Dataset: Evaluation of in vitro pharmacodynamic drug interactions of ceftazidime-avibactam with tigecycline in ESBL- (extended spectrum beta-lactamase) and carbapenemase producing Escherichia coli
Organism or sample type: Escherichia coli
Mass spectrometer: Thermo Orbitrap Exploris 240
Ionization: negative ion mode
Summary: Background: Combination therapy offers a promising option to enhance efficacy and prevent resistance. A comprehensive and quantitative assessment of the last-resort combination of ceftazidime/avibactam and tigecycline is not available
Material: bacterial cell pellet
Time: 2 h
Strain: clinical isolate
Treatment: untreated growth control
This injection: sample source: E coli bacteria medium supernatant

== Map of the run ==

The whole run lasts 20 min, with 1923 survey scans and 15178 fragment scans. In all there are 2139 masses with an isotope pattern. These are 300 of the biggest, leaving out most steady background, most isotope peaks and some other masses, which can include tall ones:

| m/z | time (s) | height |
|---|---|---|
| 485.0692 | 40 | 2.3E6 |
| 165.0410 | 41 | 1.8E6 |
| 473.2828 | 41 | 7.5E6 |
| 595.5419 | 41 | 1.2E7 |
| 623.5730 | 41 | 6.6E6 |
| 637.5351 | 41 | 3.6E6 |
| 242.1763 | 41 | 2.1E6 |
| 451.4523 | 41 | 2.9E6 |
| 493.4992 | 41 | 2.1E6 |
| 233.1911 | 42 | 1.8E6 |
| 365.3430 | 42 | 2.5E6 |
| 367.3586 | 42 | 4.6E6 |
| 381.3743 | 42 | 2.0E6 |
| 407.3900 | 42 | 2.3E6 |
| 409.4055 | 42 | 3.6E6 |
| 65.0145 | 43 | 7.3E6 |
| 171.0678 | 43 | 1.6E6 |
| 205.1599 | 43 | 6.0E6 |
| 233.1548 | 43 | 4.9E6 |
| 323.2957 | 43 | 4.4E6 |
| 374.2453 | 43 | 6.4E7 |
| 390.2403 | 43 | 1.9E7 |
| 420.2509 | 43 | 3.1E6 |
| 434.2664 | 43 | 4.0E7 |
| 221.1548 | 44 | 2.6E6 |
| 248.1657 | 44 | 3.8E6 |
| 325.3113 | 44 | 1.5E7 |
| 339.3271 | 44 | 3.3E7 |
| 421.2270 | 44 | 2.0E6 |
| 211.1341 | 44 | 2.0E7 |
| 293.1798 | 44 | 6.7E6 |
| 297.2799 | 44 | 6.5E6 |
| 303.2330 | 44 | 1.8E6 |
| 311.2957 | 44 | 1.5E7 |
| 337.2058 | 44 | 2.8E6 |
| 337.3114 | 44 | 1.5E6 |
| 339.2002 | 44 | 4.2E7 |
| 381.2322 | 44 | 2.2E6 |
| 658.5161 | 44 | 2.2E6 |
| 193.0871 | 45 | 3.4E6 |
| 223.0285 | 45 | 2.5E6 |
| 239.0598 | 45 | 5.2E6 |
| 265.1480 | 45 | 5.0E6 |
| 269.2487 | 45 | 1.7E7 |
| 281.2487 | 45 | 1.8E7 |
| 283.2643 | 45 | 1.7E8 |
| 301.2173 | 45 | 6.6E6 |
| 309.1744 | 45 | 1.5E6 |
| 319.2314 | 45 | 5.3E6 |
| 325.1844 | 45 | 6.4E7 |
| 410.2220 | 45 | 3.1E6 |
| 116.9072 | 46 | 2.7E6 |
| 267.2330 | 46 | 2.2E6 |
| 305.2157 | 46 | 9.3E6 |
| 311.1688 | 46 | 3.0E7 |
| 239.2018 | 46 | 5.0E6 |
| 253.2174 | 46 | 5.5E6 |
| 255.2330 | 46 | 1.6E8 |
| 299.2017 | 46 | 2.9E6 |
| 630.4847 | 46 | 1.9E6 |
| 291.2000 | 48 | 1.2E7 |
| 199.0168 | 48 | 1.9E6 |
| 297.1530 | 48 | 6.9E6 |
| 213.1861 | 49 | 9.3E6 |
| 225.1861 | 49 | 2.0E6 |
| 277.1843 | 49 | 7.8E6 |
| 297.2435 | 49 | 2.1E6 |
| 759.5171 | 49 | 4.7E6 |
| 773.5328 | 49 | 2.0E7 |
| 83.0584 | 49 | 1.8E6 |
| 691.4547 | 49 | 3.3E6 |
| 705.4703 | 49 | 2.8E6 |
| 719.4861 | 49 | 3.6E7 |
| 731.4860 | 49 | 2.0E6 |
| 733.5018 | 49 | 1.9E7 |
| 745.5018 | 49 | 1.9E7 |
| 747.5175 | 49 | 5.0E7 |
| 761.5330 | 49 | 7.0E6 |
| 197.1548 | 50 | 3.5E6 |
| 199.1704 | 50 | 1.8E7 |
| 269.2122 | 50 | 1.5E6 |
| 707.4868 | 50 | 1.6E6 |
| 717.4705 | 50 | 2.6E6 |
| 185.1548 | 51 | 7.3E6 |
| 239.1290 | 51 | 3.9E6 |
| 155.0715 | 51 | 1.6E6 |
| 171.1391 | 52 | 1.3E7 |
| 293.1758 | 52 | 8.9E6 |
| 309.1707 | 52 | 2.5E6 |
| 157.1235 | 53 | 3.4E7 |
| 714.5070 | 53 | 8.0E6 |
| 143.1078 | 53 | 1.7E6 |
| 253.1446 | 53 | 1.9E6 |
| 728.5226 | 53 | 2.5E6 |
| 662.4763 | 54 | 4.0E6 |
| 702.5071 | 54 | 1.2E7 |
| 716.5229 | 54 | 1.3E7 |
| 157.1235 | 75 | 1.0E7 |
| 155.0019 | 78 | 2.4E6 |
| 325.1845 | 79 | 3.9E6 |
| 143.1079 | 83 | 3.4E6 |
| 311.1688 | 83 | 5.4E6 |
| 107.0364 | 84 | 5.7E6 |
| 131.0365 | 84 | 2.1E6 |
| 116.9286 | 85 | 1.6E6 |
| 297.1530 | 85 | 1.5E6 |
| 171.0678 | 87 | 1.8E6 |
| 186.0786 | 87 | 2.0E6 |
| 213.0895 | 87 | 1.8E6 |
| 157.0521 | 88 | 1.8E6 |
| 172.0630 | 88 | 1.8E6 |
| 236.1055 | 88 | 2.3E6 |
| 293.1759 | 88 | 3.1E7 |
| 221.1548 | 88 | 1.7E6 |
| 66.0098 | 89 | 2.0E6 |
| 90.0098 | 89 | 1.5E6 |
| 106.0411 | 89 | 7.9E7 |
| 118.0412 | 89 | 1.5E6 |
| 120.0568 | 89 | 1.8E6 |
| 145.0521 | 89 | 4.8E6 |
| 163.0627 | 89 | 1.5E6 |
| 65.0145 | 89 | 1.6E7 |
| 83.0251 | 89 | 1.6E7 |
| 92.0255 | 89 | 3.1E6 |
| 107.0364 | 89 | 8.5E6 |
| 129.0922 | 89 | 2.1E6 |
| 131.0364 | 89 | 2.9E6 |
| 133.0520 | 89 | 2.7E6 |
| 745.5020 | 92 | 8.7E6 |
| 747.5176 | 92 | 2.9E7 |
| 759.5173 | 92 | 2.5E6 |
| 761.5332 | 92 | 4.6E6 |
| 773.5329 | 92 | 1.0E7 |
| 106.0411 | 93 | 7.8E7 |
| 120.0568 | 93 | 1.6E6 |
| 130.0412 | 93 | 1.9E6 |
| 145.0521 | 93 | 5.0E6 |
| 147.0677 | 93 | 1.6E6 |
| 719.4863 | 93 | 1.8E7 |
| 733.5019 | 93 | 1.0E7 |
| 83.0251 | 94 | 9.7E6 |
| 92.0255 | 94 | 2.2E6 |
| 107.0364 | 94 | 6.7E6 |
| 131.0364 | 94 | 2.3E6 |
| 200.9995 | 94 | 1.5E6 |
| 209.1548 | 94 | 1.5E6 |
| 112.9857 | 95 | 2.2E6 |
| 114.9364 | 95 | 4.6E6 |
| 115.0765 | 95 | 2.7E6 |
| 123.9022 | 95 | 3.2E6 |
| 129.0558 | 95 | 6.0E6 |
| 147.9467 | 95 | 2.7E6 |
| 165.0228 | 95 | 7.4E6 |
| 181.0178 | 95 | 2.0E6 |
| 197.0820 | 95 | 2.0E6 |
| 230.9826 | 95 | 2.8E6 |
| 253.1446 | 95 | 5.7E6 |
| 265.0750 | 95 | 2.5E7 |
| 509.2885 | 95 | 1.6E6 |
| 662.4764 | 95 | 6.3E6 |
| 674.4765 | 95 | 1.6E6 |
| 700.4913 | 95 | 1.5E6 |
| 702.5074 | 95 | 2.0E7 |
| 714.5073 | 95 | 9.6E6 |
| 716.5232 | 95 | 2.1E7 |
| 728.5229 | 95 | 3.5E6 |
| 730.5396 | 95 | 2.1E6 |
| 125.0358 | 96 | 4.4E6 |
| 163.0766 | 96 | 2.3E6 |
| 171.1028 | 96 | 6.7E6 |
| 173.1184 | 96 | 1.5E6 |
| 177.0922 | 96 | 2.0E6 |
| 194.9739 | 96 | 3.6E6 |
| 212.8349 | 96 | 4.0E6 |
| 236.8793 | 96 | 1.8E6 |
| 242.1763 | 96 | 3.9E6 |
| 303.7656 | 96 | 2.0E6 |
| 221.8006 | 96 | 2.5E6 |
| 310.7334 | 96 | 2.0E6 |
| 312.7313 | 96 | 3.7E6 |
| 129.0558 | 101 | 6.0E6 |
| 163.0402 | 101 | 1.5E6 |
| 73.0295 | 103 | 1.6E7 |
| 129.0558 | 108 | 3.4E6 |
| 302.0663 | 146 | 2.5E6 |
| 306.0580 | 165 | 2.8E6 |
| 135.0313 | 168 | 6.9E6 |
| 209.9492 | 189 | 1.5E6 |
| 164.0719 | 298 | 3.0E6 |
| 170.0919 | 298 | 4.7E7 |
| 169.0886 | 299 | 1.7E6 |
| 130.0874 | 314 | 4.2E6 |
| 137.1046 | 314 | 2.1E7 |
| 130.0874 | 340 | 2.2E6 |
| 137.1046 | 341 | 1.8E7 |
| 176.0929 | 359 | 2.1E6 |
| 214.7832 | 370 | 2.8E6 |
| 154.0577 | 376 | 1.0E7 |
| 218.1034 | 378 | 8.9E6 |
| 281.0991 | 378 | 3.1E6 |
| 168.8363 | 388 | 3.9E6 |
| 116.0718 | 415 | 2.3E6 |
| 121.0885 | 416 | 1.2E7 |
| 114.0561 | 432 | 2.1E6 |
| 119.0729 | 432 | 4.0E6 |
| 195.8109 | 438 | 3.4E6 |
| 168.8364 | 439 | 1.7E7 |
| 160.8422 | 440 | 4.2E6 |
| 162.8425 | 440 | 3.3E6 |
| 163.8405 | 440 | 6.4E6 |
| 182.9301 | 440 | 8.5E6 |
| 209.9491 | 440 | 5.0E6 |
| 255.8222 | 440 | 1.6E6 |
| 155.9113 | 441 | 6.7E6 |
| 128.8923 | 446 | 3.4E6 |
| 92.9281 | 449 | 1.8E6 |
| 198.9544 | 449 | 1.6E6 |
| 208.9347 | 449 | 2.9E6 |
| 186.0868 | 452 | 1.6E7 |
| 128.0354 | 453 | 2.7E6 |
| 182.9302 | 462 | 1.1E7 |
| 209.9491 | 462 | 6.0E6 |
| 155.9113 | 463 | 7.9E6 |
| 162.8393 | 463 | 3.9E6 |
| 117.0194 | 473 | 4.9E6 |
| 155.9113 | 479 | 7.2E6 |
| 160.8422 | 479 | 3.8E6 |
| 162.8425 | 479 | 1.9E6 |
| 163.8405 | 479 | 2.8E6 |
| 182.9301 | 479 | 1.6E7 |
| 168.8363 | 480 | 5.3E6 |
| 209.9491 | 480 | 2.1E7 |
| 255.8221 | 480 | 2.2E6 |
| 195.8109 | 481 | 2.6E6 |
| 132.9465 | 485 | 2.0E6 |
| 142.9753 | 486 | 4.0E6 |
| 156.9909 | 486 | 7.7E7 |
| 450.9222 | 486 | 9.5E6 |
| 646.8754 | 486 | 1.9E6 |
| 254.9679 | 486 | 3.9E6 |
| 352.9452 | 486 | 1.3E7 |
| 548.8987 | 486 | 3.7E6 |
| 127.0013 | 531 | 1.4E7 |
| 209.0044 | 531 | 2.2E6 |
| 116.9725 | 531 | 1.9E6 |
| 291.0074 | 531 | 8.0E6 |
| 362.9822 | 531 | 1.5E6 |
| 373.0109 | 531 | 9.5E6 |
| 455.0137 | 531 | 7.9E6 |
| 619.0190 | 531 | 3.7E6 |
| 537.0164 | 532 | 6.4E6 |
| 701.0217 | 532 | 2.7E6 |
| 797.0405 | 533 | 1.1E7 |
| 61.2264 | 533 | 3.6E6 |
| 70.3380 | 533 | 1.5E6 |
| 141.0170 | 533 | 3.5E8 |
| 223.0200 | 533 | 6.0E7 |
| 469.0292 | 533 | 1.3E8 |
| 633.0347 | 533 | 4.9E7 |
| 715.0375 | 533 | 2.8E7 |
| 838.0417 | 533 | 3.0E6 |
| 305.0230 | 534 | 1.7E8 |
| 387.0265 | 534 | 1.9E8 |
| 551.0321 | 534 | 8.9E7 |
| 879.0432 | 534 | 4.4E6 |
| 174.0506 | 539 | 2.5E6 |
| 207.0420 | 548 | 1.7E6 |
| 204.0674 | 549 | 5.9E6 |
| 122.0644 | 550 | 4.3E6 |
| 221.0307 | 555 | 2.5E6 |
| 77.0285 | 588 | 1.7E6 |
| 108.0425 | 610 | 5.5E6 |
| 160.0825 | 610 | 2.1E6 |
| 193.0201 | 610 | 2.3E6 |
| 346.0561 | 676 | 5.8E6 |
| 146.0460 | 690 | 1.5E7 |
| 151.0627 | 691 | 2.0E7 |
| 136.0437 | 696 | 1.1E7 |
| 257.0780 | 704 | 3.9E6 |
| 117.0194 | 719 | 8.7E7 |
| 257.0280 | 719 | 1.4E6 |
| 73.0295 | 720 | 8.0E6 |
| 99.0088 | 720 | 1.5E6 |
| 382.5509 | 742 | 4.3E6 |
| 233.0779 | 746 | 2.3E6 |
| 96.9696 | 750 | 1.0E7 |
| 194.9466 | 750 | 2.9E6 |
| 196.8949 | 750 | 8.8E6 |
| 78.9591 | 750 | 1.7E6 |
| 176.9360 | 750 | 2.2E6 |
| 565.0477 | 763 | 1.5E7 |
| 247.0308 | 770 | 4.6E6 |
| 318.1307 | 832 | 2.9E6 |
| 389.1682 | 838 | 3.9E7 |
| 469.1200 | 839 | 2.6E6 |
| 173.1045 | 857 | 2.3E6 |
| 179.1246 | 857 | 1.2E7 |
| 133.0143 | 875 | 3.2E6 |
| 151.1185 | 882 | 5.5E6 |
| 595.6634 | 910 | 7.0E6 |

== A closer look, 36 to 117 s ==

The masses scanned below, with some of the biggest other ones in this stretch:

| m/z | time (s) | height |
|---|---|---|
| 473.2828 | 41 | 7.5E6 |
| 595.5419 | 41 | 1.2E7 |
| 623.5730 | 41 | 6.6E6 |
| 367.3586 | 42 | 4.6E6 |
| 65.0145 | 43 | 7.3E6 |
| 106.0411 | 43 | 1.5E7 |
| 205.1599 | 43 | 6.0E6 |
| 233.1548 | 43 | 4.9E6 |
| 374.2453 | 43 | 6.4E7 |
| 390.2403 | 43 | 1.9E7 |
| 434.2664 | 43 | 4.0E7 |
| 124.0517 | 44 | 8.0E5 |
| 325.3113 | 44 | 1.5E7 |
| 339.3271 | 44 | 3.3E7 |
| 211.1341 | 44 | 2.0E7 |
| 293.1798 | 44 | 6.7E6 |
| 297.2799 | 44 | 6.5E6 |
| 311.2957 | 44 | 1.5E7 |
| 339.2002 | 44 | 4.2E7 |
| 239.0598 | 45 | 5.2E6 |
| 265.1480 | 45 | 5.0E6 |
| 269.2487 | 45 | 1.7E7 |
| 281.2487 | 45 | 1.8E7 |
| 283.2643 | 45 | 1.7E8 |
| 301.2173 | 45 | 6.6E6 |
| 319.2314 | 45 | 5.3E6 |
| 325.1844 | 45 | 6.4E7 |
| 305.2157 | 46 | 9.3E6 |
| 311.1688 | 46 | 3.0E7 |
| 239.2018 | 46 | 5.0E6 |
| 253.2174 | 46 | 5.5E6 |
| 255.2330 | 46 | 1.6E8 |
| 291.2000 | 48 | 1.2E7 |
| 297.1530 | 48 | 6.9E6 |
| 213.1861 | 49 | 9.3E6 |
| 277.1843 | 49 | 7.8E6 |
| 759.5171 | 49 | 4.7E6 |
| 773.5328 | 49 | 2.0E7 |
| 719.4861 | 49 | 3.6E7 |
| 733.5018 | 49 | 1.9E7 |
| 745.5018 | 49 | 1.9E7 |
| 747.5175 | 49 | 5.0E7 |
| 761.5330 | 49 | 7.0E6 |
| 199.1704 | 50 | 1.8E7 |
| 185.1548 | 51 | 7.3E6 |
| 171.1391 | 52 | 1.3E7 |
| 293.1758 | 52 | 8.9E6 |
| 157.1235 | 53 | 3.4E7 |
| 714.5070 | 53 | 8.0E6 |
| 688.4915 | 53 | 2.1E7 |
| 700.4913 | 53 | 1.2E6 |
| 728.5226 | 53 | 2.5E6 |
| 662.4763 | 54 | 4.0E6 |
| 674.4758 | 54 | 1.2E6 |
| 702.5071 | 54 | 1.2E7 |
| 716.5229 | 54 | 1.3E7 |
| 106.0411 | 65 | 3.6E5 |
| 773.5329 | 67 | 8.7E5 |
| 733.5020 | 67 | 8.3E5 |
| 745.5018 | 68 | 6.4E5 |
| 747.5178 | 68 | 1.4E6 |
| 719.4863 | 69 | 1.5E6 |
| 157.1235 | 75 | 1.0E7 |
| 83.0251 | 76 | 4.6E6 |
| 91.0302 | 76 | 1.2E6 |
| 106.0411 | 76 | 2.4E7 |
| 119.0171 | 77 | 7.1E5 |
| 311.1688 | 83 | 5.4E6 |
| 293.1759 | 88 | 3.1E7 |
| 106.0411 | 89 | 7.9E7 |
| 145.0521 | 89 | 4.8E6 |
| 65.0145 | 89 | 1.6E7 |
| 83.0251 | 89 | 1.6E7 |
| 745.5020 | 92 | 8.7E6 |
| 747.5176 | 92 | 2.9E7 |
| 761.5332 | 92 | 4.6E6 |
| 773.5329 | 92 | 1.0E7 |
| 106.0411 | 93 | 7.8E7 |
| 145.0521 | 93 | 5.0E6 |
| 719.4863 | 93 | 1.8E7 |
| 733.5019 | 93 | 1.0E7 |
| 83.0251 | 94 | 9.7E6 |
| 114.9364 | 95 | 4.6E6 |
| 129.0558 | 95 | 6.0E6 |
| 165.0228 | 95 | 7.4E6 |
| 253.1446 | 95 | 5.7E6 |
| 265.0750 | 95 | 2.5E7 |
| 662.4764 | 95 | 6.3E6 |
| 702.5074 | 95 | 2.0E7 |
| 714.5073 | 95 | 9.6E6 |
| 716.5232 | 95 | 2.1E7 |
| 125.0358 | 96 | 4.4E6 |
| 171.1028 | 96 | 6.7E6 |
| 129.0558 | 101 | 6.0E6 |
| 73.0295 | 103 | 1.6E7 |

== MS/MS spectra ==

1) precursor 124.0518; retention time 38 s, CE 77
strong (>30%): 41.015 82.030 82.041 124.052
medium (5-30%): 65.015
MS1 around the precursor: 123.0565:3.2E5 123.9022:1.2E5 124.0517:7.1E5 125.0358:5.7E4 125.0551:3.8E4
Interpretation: Ion formula C5H6N3O-; adduct and structure open. Confidence 1.00.
Annotated peaks: 65.015 C3HN2-; 82.030 C4H4NO-; 82.041 C3H4N3-; 124.052 C5H6N3O- precursor

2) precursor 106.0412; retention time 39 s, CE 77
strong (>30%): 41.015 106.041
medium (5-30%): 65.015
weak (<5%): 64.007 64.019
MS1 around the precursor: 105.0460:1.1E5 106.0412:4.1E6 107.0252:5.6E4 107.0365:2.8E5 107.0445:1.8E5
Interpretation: C5H4N3-; most likely C5H5N3 as [M-H]-. No structure assigned. Confidence 0.90.
Chance of each structure for C5H5N3 [M-H]-: 0.06 5-ethynyl-1H-imidazol-2-amine, C#Cc1cnc(N)[nH]1; 0.04 CC(CC#N)=NC#N (in silico); 0.90 none of these
Annotated peaks: 64.019 C4H2N-; 65.015 C3HN2-; 106.041 C5H4N3- precursor

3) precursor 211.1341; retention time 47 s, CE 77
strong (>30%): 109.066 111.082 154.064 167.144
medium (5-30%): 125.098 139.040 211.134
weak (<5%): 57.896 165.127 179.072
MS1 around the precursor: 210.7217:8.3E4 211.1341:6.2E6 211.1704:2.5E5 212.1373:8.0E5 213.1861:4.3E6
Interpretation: C12H19O3-; most likely C12H20O3 as [M-H]-. No structure assigned. Confidence 0.99.
Chance of each structure for C12H20O3 [M-H]-: 0.06 2-tert-butyl-5,5-dimethyl-4-oxohex-2-enoic acid, CC(C)(C)C(=O)C=C(C(=O)O)C(C)(C)C; 0.06 3,3-bis(2-methylpropyl)oxolane-2,5-dione, CC(C)CC1(CC(C)C)CC(=O)OC1=O; 0.06 3,5-ditert-butyl-5-hydroxyfuran-2-one, CC(C)(C)C1=CC(O)(C(C)(C)C)OC1=O; 0.03 3,4-ditert-butyloxolane-2,5-dione, CC(C)(C)C1C(=O)OC(=O)C1C(C)(C)C; 0.79 none of these
Annotated peaks: 109.066 C7H9O-; 111.082 C7H11O-; 125.098 C8H13O-; 139.040 C7H7O3-; 154.064 C8H10O3-•; 167.144 C11H19O-; 211.134 C12H19O3- precursor

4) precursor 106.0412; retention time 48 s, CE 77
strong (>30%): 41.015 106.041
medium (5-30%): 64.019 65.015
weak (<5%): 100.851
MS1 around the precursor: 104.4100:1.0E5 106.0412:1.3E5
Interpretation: C5H4N3-; most likely C5H5N3 as [M-H]-. No structure assigned. Confidence 0.90.
Chance of each structure for C5H5N3 [M-H]-: 0.11 5-ethynyl-1H-imidazol-2-amine, C#Cc1cnc(N)[nH]1; 0.04 CC(CC#N)=NC#N (in silico); 0.85 none of these
Annotated peaks: 64.019 C4H2N-; 65.015 C3HN2-; 106.041 C5H4N3- precursor

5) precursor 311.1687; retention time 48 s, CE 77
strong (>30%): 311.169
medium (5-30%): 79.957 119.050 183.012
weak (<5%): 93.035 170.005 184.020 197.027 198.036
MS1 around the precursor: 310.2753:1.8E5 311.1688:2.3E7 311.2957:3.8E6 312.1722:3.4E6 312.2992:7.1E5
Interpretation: C17H27O3S-; most likely C17H28O3S as [M-H]-. No structure assigned. Confidence 1.00.
Chance of each structure for C17H28O3S [M-H]-: 0.14 4-undecan-3-ylbenzenesulfonic acid, CCCCCCCCC(CC)c1ccc(S(=O)(=O)O)cc1; 0.08 4-undecan-2-ylbenzenesulfonic acid, CCCCCCCCCC(C)c1ccc(S(=O)(=O)O)cc1; 0.78 none of these
Annotated peaks: 93.035 C6H5O-; 119.050 C8H7O-; 183.012 C8H7O3S-; 184.020 C8H8O3S-•; 197.027 C9H9O3S-; 311.169 C17H27O3S- precursor

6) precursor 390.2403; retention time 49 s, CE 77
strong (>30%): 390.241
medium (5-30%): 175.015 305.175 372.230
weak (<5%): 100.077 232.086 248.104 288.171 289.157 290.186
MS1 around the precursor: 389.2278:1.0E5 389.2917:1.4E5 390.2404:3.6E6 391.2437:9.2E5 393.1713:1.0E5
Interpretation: C21H32N3O4-; most likely C21H33N3O4 as [M-H]-. No structure assigned. Confidence 0.91.
Chance of each structure for C21H33N3O4 [M-H]-: 0.14 CC(C)(C)C(=O)Nc1cc(NC(=O)C(C)(C)C)c(O)c(NC(=O)C(C)(C)C)c1 (in silico); 0.06 CC(C)(C)NC(=O)c1cc(NC(=O)C(C)(C)C)c(O)c(NC(=O)C(C)(C)C)c1; 0.03 CC(C)(C)NC(=O)c1cc(NC(=O)C(C)(C)C)cc(NC(=O)C(C)(C)C)c1O; 0.77 none of these
Annotated peaks: 100.077 C5H10NO-; 232.086 C12H12N2O3-•; 248.104 C12H14N3O3-; 289.157 C16H21N2O3-; 305.175 C16H23N3O3-•; 372.230 C21H30N3O3-; 390.241 C21H32N3O4- precursor

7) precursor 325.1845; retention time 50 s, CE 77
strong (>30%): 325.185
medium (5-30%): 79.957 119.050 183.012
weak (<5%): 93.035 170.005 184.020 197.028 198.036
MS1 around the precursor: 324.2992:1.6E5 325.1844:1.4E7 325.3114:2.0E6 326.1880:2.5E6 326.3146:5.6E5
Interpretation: C18H29O3S-; most likely C18H30O3S as [M-H]-. No structure assigned. Confidence 0.99.
Chance of each structure for C18H30O3S [M-H]-: 0.14 4-dodecan-3-ylbenzenesulfonic acid, CCCCCCCCCC(CC)c1ccc(S(=O)(=O)O)cc1; 0.05 2-dodecan-3-ylbenzenesulfonic acid, CCCCCCCCCC(CC)c1ccccc1S(=O)(=O)O; 0.05 4-dodecan-2-ylbenzenesulfonic acid, CCCCCCCCCCC(C)c1ccc(S(=O)(=O)O)cc1; 0.76 none of these
Annotated peaks: 93.035 C6H5O-; 119.050 C8H7O-; 183.012 C8H7O3S-; 184.020 C8H8O3S-•; 197.028 C9H9O3S-; 325.185 C18H29O3S- precursor

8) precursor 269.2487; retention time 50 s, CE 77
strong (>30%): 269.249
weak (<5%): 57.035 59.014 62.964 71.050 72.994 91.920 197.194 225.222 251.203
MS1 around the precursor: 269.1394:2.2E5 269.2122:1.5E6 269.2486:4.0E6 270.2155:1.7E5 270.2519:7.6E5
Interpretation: Ion formula C17H33O2-; adduct and structure open. Possibly formed in the source. Confidence 1.00.
Annotated peaks: 57.035 C3H5O-; 59.014 C2H3O2-; 71.050 C4H7O-; 225.222 C15H29O-; 269.249 C17H33O2- precursor

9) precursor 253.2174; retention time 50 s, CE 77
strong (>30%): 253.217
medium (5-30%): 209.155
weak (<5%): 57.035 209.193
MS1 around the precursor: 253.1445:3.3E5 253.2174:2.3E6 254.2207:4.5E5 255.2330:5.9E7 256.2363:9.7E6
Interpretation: Ion formula C16H29O2-; adduct and structure open. Possibly formed in the source. Confidence 1.00.
Annotated peaks: 57.035 C3H5O-; 209.155 C13H21O2-; 253.217 C16H29O2- precursor

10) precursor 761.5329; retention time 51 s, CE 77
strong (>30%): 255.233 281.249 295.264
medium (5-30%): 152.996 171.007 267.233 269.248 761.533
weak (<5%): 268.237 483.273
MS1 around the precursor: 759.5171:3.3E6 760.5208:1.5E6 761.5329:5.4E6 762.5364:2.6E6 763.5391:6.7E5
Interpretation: Fragments are those of a phosphatidylglycerol (or its isomer BMP). Mass fits PG 35:1, C41H79O10P, as [M-H]-.
Annotated peaks: 152.996 C3H6O5P-; 171.007 C3H8O6P-; 255.233 C16H31O2-; 267.233 C17H31O2-; 269.248 C17H33O2-; 281.249 C18H33O2-; 295.264 C19H35O2-; 761.533 C41H78O10P- precursor

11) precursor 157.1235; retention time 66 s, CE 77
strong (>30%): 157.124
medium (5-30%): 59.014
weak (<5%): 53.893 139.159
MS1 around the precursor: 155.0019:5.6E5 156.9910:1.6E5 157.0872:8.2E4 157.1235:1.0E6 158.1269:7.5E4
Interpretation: C9H17O2-; most likely C9H18O2 as [M-H]-. No structure assigned. Confidence 0.99.
Chance of each structure for C9H18O2 [M-H]-: 0.13 3,5,5-trimethyl-hexanoic acid, CC(CC(=O)O)CC(C)(C)C; 0.87 none of these
Annotated peaks: 59.014 C2H3O2-; 157.124 C9H17O2- precursor

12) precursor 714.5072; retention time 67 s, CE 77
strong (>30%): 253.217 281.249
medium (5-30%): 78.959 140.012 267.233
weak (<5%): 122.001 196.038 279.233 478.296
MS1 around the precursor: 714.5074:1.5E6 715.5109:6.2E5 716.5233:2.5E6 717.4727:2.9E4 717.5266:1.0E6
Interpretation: PE 16:1_18:1, C39H74NO8P, [M-H]-; phosphatidylethanolamine by its class-specific fragments. Chain lengths come from the fragments; sn-positions and double-bond positions are open.
Annotated peaks: 78.959 O3P-; 140.012 C2H7NO4P-; 253.217 C16H29O2-; 267.233 C17H31O2-; 281.249 C18H33O2-

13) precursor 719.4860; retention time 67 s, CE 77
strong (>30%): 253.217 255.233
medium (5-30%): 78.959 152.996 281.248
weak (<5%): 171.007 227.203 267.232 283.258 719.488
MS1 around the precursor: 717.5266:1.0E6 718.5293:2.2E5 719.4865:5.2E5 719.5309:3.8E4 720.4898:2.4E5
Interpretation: Fragments are those of a phosphatidylglycerol (or its isomer BMP). Mass fits PG 16:0_16:1, C38H73O10P, as [M-H]-.
Annotated peaks: 78.959 O3P-; 152.996 C3H6O5P-; 253.217 C16H29O2-; 255.233 C16H31O2-; 281.248 C18H33O2-; 719.488 C38H72O10P- precursor

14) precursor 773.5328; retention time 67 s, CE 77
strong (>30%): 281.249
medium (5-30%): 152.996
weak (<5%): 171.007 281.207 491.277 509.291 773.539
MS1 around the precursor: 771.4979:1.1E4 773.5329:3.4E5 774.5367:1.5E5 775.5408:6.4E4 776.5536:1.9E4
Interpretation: The fragments point to phosphatidylglycerol (or its isomer BMP): PG 18:1_18:1, C42H79O10P, [M-H]-.
Annotated peaks: 152.996 C3H6O5P-; 281.249 C18H33O2-; 773.539 C42H78O10P- precursor

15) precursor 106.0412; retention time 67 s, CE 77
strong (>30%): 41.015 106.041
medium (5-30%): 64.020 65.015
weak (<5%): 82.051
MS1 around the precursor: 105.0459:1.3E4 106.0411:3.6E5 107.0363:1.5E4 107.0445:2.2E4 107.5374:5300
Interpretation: C5H4N3-; most likely C5H5N3 as [M-H]-. No structure assigned. Confidence 0.90.
Chance of each structure for C5H5N3 [M-H]-: 0.11 5-ethynyl-1H-imidazol-2-amine, C#Cc1cnc(N)[nH]1; 0.04 CC(CC#N)=NC#N (in silico); 0.85 none of these
Annotated peaks: 64.020 C4H2N-; 65.015 C3HN2-; 106.041 C5H4N3- precursor

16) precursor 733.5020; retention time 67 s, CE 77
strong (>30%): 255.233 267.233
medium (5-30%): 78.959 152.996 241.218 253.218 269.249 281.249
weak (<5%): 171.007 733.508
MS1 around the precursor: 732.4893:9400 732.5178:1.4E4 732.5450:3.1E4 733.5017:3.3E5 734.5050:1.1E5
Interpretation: Lipid: PG 16:0_17:1 (C39H75O10P, [M-H]-).
Annotated peaks: 78.959 O3P-; 152.996 C3H6O5P-; 241.218 C15H29O2-; 253.218 C16H29O2-; 255.233 C16H31O2-; 267.233 C17H31O2-; 269.249 C17H33O2-; 281.249 C18H33O2-; 733.508 C39H74O10P- precursor

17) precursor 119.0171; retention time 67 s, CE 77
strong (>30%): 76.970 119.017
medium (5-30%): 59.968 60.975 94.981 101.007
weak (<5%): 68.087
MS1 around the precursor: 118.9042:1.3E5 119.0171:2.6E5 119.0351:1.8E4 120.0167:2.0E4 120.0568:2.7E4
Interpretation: Ion formula probably C4H7O2S-. Confidence 0.51.
Annotated peaks: 60.975 CHOS-; 76.970 CHO2S-; 101.007 C4H5OS-; 119.017 C4H7O2S- precursor

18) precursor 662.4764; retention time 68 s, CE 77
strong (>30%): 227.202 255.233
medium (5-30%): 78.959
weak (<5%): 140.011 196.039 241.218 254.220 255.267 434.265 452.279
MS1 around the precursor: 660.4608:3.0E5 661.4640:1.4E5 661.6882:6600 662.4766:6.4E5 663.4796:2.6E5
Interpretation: Fragments are those of a phosphatidylethanolamine. Mass fits PE 14:0_16:0, C35H70NO8P, as [M-H]-.
Annotated peaks: 78.959 O3P-; 140.011 C2H7NO4P-; 227.202 C14H27O2-; 255.233 C16H31O2-

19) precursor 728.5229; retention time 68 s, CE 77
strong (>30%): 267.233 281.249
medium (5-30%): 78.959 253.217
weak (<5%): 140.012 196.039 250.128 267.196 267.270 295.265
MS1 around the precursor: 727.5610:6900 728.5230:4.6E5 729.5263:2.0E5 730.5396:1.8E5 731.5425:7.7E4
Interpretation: The fragments point to phosphatidylethanolamine: PE 17:1_18:1, C40H76NO8P, [M-H]-.
Annotated peaks: 78.959 O3P-; 253.217 C16H29O2-; 267.233 C17H31O2-; 281.249 C18H33O2-

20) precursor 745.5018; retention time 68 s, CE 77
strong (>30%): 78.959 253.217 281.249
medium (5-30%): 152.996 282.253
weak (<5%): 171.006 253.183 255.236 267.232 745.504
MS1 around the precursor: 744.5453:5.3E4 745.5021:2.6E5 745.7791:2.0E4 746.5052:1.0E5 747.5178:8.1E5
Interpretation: Level 3: PG 16:1_18:1 | C40H75O10P | [M-H]-.
Annotated peaks: 78.959 O3P-; 152.996 C3H6O5P-; 253.217 C16H29O2-; 281.249 C18H33O2-; 745.504 C40H74O10P- precursor

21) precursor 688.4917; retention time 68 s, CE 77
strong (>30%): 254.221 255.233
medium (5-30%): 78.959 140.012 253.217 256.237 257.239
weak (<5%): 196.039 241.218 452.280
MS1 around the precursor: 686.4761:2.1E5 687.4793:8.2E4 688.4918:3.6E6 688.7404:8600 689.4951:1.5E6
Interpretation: Fragments are those of a phosphatidylethanolamine. Mass fits PE 16:0_16:1, C37H72NO8P, as [M-H]-.
Annotated peaks: 78.959 O3P-; 140.012 C2H7NO4P-; 253.217 C16H29O2-; 255.233 C16H31O2-

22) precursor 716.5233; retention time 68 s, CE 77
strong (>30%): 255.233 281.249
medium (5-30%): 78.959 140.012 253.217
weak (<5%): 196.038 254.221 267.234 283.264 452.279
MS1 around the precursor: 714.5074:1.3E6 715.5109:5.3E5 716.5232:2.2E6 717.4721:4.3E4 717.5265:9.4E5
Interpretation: [M-H]- of PE 16:0_18:1, C39H76NO8P (rule-based lipid annotation). Chain lengths come from the fragments; sn-positions and double-bond positions are open.
Annotated peaks: 78.959 O3P-; 140.012 C2H7NO4P-; 253.217 C16H29O2-; 255.233 C16H31O2-; 281.249 C18H33O2-

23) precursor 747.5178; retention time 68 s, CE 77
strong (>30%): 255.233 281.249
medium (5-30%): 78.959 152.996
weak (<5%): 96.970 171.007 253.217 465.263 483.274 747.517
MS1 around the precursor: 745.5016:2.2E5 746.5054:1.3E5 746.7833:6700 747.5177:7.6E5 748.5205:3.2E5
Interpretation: The fragments point to phosphatidylglycerol (or its isomer BMP): PG 16:0_18:1, C40H77O10P, [M-H]-.
Annotated peaks: 78.959 O3P-; 152.996 C3H6O5P-; 255.233 C16H31O2-; 281.249 C18H33O2-; 747.517 C40H76O10P- precursor

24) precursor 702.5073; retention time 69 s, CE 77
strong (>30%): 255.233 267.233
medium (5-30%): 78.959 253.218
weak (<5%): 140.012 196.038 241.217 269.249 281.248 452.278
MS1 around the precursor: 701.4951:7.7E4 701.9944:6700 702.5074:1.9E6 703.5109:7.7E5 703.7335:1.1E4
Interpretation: Level 3: PE 16:0_17:1 | C38H74NO8P | [M-H]-. Double-bond positions are not determined.
Annotated peaks: 78.959 O3P-; 140.012 C2H7NO4P-; 253.218 C16H29O2-; 255.233 C16H31O2-; 267.233 C17H31O2-

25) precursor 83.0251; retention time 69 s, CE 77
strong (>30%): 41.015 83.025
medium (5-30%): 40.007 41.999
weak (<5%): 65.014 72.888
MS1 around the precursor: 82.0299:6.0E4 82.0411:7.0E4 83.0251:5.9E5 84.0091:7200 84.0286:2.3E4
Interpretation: C3H3N2O-; most likely C3H4N2O as [M-H]-. No structure assigned. Confidence 0.97.
Chance of each structure for C3H4N2O [M-H]-: 0.20 N-cyanoacetamide, CC(=O)NC#N; 0.80 none of these
Annotated peaks: 41.999 CNO-; 65.014 C3HN2-; 83.025 C3H3N2O- precursor

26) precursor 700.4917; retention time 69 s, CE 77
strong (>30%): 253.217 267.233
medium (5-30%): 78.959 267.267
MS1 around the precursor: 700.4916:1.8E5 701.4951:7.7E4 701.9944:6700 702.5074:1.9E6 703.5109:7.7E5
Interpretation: C38H71NO8P-; most likely C38H72NO8P as [M-H]-. No structure assigned. Confidence 0.99.
Annotated peaks: 78.959 O3P-; 253.217 C16H29O2-; 267.233 C17H31O2-

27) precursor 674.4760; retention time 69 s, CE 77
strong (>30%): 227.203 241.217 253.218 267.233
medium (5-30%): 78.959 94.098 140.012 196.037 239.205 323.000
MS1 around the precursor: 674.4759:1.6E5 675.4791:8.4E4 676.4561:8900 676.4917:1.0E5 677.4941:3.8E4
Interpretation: Level 3: PE 31:1 | C36H70NO8P | [M-H]-.
Annotated peaks: 78.959 O3P-; 140.012 C2H7NO4P-; 227.203 C14H27O2-; 241.217 C15H29O2-; 253.218 C16H29O2-; 267.233 C17H31O2-

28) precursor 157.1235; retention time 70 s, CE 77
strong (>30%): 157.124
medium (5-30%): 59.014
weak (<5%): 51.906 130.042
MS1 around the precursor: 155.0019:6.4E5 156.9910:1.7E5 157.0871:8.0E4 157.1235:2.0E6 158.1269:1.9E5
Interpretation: C9H17O2-; most likely C9H18O2 as [M-H]-. No structure assigned. Confidence 0.95.
Chance of each structure for C9H18O2 [M-H]-: 0.10 3,5,5-trimethyl-hexanoic acid, CC(CC(=O)O)CC(C)(C)C; 0.90 none of these
Annotated peaks: 59.014 C2H3O2-; 157.124 C9H17O2- precursor

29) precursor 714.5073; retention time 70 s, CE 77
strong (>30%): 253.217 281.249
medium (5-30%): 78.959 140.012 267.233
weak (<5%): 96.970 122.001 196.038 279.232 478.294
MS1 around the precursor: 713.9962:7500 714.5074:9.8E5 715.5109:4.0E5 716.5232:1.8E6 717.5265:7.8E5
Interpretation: Lipid: PE 16:1_18:1 (C39H74NO8P, [M-H]-).
Annotated peaks: 78.959 O3P-; 140.012 C2H7NO4P-; 253.217 C16H29O2-; 267.233 C17H31O2-; 281.249 C18H33O2-

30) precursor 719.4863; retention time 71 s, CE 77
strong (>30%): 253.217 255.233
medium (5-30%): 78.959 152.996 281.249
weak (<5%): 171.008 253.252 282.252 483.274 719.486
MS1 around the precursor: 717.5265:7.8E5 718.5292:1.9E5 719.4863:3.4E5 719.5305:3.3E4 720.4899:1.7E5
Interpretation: Lipid: PG 16:0_16:1 (C38H73O10P, [M-H]-).
Annotated peaks: 78.959 O3P-; 152.996 C3H6O5P-; 253.217 C16H29O2-; 255.233 C16H31O2-; 281.249 C18H33O2-; 719.486 C38H72O10P- precursor

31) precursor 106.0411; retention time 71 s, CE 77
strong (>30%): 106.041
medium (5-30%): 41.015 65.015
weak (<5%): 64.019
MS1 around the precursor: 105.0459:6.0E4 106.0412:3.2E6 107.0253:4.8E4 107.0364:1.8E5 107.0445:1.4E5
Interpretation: C5H4N3-; most likely C5H5N3 as [M-H]-. No structure assigned. Confidence 0.90.
Chance of each structure for C5H5N3 [M-H]-: 0.11 5-ethynyl-1H-imidazol-2-amine, C#Cc1cnc(N)[nH]1; 0.04 CC(CC#N)=NC#N (in silico); 0.85 none of these
Annotated peaks: 64.019 C4H2N-; 65.015 C3HN2-; 106.041 C5H4N3- precursor

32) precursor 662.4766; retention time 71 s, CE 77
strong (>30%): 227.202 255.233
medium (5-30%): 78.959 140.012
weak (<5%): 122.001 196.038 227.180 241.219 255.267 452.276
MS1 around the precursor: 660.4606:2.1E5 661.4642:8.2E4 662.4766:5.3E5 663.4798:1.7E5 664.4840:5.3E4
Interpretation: PE 14:0_16:0, C35H70NO8P, [M-H]-; phosphatidylethanolamine by its class-specific fragments. Branching and the place of the chain on the backbone are not determined.
Annotated peaks: 78.959 O3P-; 140.012 C2H7NO4P-; 227.202 C14H27O2-; 255.233 C16H31O2-

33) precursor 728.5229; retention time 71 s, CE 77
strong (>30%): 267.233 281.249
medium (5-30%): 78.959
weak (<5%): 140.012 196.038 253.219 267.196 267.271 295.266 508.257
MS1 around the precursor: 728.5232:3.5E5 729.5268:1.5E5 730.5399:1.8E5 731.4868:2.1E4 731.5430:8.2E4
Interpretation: Lipid: PE 17:1_18:1 (C40H76NO8P, [M-H]-). Double-bond positions are not determined.
Annotated peaks: 78.959 O3P-; 140.012 C2H7NO4P-; 267.233 C17H31O2-; 281.249 C18H33O2-

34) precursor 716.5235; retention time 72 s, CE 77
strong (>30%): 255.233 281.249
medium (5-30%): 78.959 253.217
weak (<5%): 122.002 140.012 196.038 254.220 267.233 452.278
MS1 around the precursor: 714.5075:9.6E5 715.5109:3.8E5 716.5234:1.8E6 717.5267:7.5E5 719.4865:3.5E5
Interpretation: Level 3: PE 16:0_18:1 | C39H76NO8P | [M-H]-.
Annotated peaks: 78.959 O3P-; 140.012 C2H7NO4P-; 253.217 C16H29O2-; 255.233 C16H31O2-; 281.249 C18H33O2-

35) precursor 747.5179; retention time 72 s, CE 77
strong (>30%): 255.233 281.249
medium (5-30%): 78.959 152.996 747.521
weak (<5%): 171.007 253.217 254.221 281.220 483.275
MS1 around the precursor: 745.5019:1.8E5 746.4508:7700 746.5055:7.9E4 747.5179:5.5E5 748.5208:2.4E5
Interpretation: [M-H]- of PG 16:0_18:1, C40H77O10P (rule-based lipid annotation). Double-bond positions are not determined.
Annotated peaks: 78.959 O3P-; 152.996 C3H6O5P-; 171.007 C3H8O6P-; 255.233 C16H31O2-; 281.249 C18H33O2-; 747.521 C40H76O10P- precursor

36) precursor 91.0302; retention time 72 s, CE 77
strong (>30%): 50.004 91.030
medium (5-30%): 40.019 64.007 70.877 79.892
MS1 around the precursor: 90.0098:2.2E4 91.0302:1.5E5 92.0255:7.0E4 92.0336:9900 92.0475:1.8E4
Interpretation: Ion formula C5H3N2-; adduct and structure open. Confidence 0.94.
Annotated peaks: 50.004 C3N-; 64.007 C3N2-•; 91.030 C5H3N2- precursor

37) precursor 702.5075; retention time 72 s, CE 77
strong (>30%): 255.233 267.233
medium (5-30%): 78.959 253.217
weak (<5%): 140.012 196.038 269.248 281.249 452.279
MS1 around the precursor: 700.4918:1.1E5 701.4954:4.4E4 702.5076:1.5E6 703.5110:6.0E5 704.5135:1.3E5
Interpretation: The fragments point to phosphatidylethanolamine: PE 16:0_17:1, C38H74NO8P, [M-H]-.
Annotated peaks: 78.959 O3P-; 140.012 C2H7NO4P-; 253.217 C16H29O2-; 255.233 C16H31O2-; 267.233 C17H31O2-

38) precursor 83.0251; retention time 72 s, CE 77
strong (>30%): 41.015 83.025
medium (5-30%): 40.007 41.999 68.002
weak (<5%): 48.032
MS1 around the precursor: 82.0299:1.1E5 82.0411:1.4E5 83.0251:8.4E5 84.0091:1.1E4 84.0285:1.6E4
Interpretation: C3H3N2O-; most likely C3H4N2O as [M-H]-. No structure assigned. Confidence 0.98.
Chance of each structure for C3H4N2O [M-H]-: 0.43 N-cyanoacetamide, CC(=O)NC#N; 0.57 none of these
Annotated peaks: 41.999 CNO-; 68.002 C2N2O-•; 83.025 C3H3N2O- precursor

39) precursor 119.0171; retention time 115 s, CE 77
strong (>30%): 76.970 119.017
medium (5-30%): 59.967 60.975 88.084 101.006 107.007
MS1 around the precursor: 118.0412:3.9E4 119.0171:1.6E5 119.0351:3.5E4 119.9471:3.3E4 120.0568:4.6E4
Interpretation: Ion formula probably C4H7O2S-. Confidence 0.51.
Annotated peaks: 60.975 CHOS-; 76.970 CHO2S-; 101.006 C4H5OS-; 119.017 C4H7O2S- precursor

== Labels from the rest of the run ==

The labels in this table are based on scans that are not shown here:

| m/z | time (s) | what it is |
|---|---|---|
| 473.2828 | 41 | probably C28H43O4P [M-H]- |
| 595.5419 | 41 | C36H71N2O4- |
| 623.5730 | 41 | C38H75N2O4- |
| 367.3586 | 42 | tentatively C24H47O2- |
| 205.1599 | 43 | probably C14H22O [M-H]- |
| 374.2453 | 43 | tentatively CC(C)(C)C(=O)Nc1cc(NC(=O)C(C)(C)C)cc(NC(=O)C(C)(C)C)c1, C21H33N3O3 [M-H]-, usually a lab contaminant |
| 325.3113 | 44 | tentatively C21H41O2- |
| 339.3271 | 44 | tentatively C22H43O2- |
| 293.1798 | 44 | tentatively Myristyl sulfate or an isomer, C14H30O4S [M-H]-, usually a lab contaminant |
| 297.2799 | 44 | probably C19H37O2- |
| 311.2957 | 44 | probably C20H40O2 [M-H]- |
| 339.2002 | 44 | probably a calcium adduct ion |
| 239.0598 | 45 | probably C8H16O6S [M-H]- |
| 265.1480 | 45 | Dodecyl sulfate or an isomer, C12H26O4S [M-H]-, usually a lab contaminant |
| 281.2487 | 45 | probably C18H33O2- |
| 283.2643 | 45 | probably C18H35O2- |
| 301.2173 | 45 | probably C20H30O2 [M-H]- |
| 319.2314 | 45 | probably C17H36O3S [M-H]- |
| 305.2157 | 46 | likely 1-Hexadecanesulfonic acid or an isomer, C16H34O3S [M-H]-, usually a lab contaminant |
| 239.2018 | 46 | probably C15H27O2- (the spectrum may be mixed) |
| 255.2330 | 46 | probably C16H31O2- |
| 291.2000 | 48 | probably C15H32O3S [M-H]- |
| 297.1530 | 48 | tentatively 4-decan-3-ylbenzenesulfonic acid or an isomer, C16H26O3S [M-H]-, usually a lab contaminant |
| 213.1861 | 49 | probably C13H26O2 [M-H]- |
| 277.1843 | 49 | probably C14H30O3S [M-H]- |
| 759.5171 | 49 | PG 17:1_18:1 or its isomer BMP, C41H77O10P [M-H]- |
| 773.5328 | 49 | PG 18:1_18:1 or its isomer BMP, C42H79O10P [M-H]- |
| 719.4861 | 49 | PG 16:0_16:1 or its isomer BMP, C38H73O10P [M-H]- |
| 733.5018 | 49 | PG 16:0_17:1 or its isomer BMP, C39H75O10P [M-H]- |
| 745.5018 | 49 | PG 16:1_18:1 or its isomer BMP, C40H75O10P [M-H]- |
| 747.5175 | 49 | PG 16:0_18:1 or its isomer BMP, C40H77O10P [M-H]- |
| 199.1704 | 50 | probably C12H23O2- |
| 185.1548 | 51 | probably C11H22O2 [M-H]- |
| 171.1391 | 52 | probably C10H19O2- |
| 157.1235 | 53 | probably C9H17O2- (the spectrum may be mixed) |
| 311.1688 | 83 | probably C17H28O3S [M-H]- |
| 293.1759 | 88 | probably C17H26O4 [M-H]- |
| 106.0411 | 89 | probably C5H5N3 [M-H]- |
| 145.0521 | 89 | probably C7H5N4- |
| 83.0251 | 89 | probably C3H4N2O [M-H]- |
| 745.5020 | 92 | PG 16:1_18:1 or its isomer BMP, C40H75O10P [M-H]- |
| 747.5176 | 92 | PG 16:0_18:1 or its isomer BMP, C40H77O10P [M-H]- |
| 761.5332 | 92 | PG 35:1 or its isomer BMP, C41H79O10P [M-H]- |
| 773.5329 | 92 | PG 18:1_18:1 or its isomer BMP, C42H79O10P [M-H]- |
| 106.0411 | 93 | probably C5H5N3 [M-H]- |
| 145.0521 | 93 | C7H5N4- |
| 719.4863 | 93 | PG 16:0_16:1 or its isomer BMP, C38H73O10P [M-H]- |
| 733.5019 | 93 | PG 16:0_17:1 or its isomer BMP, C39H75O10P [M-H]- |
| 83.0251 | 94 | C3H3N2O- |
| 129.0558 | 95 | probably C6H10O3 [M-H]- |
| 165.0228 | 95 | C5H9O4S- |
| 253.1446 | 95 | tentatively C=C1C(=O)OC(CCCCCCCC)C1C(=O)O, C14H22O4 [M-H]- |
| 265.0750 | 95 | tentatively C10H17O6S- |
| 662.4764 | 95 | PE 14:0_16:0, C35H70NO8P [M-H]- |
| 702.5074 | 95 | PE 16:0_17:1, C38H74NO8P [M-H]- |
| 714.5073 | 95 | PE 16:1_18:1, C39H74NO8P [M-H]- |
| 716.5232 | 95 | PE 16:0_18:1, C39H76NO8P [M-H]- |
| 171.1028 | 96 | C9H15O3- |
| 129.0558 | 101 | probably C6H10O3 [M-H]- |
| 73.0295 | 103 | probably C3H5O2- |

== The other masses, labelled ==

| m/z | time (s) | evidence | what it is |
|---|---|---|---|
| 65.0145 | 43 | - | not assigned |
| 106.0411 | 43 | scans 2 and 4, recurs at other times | probably C5H5N3 [M-H]- (perhaps background, or a peak's tail) |
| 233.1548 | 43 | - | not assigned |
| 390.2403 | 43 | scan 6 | probably C21H33N3O4 [M-H]- |
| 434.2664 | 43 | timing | probably [M+CH3COO]- of the molecule that gives 374.2453 (C21H33N3O3), usually a lab contaminant |
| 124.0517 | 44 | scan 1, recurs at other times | C5H6N3O- (perhaps background, or a peak's tail) |
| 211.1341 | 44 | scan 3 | probably C12H20O3 [M-H]- |
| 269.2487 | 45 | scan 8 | C17H33O2- |
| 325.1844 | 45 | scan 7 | probably C18H30O3S [M-H]- |
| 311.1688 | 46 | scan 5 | probably C17H28O3S [M-H]- |
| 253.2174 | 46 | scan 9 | C16H29O2- |
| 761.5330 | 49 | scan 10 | PG 35:1 or its isomer BMP, C41H79O10P [M-H]- |
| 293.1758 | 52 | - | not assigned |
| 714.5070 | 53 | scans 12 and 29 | PE 16:1_18:1, C39H74NO8P [M-H]- |
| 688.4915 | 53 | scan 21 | PE 16:0_16:1, C37H72NO8P [M-H]- |
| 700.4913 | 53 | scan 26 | probably C38H72NO8P [M-H]- |
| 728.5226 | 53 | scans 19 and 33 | PE 17:1_18:1, C40H76NO8P [M-H]- |
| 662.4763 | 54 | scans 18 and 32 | PE 14:0_16:0, C35H70NO8P [M-H]- |
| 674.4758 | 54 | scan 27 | PE 31:1, C36H70NO8P [M-H]- |
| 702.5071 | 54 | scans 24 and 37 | PE 16:0_17:1, C38H74NO8P [M-H]- |
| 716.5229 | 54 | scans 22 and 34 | PE 16:0_18:1, C39H76NO8P [M-H]- |
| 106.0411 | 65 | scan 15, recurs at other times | probably C5H5N3 [M-H]- (perhaps background, or a peak's tail) |
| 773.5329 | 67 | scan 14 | PG 18:1_18:1 or its isomer BMP, C42H79O10P [M-H]- |
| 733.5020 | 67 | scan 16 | PG 16:0_17:1 or its isomer BMP, C39H75O10P [M-H]- |
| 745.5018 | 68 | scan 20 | PG 16:1_18:1 or its isomer BMP, C40H75O10P [M-H]- |
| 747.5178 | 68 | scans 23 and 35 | PG 16:0_18:1 or its isomer BMP, C40H77O10P [M-H]- |
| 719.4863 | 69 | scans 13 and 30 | PG 16:0_16:1 or its isomer BMP, C38H73O10P [M-H]- |
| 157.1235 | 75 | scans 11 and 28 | probably C9H18O2 [M-H]- |
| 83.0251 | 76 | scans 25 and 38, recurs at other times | probably C3H4N2O [M-H]- (perhaps background, or a peak's tail) |
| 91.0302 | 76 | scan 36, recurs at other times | C5H3N2- (perhaps background, or a peak's tail) |
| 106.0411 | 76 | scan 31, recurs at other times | probably C5H5N3 [M-H]- (perhaps background, or a peak's tail) |
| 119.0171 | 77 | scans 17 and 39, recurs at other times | tentatively C4H7O2S- (perhaps background, or a peak's tail) |
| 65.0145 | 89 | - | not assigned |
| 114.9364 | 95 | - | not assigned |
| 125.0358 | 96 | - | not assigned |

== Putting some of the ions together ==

- At 43 s, 2 masses probably come from one molecule, tentatively CC(C)(C)C(=O)Nc1cc(NC(=O)C(C)(C)C)cc(NC(=O)C(C)(C)C)c1 (C21H33N3O3), usually a lab contaminant: 374.2453 [M-H]- and 434.2664 [M+CH3COO]-.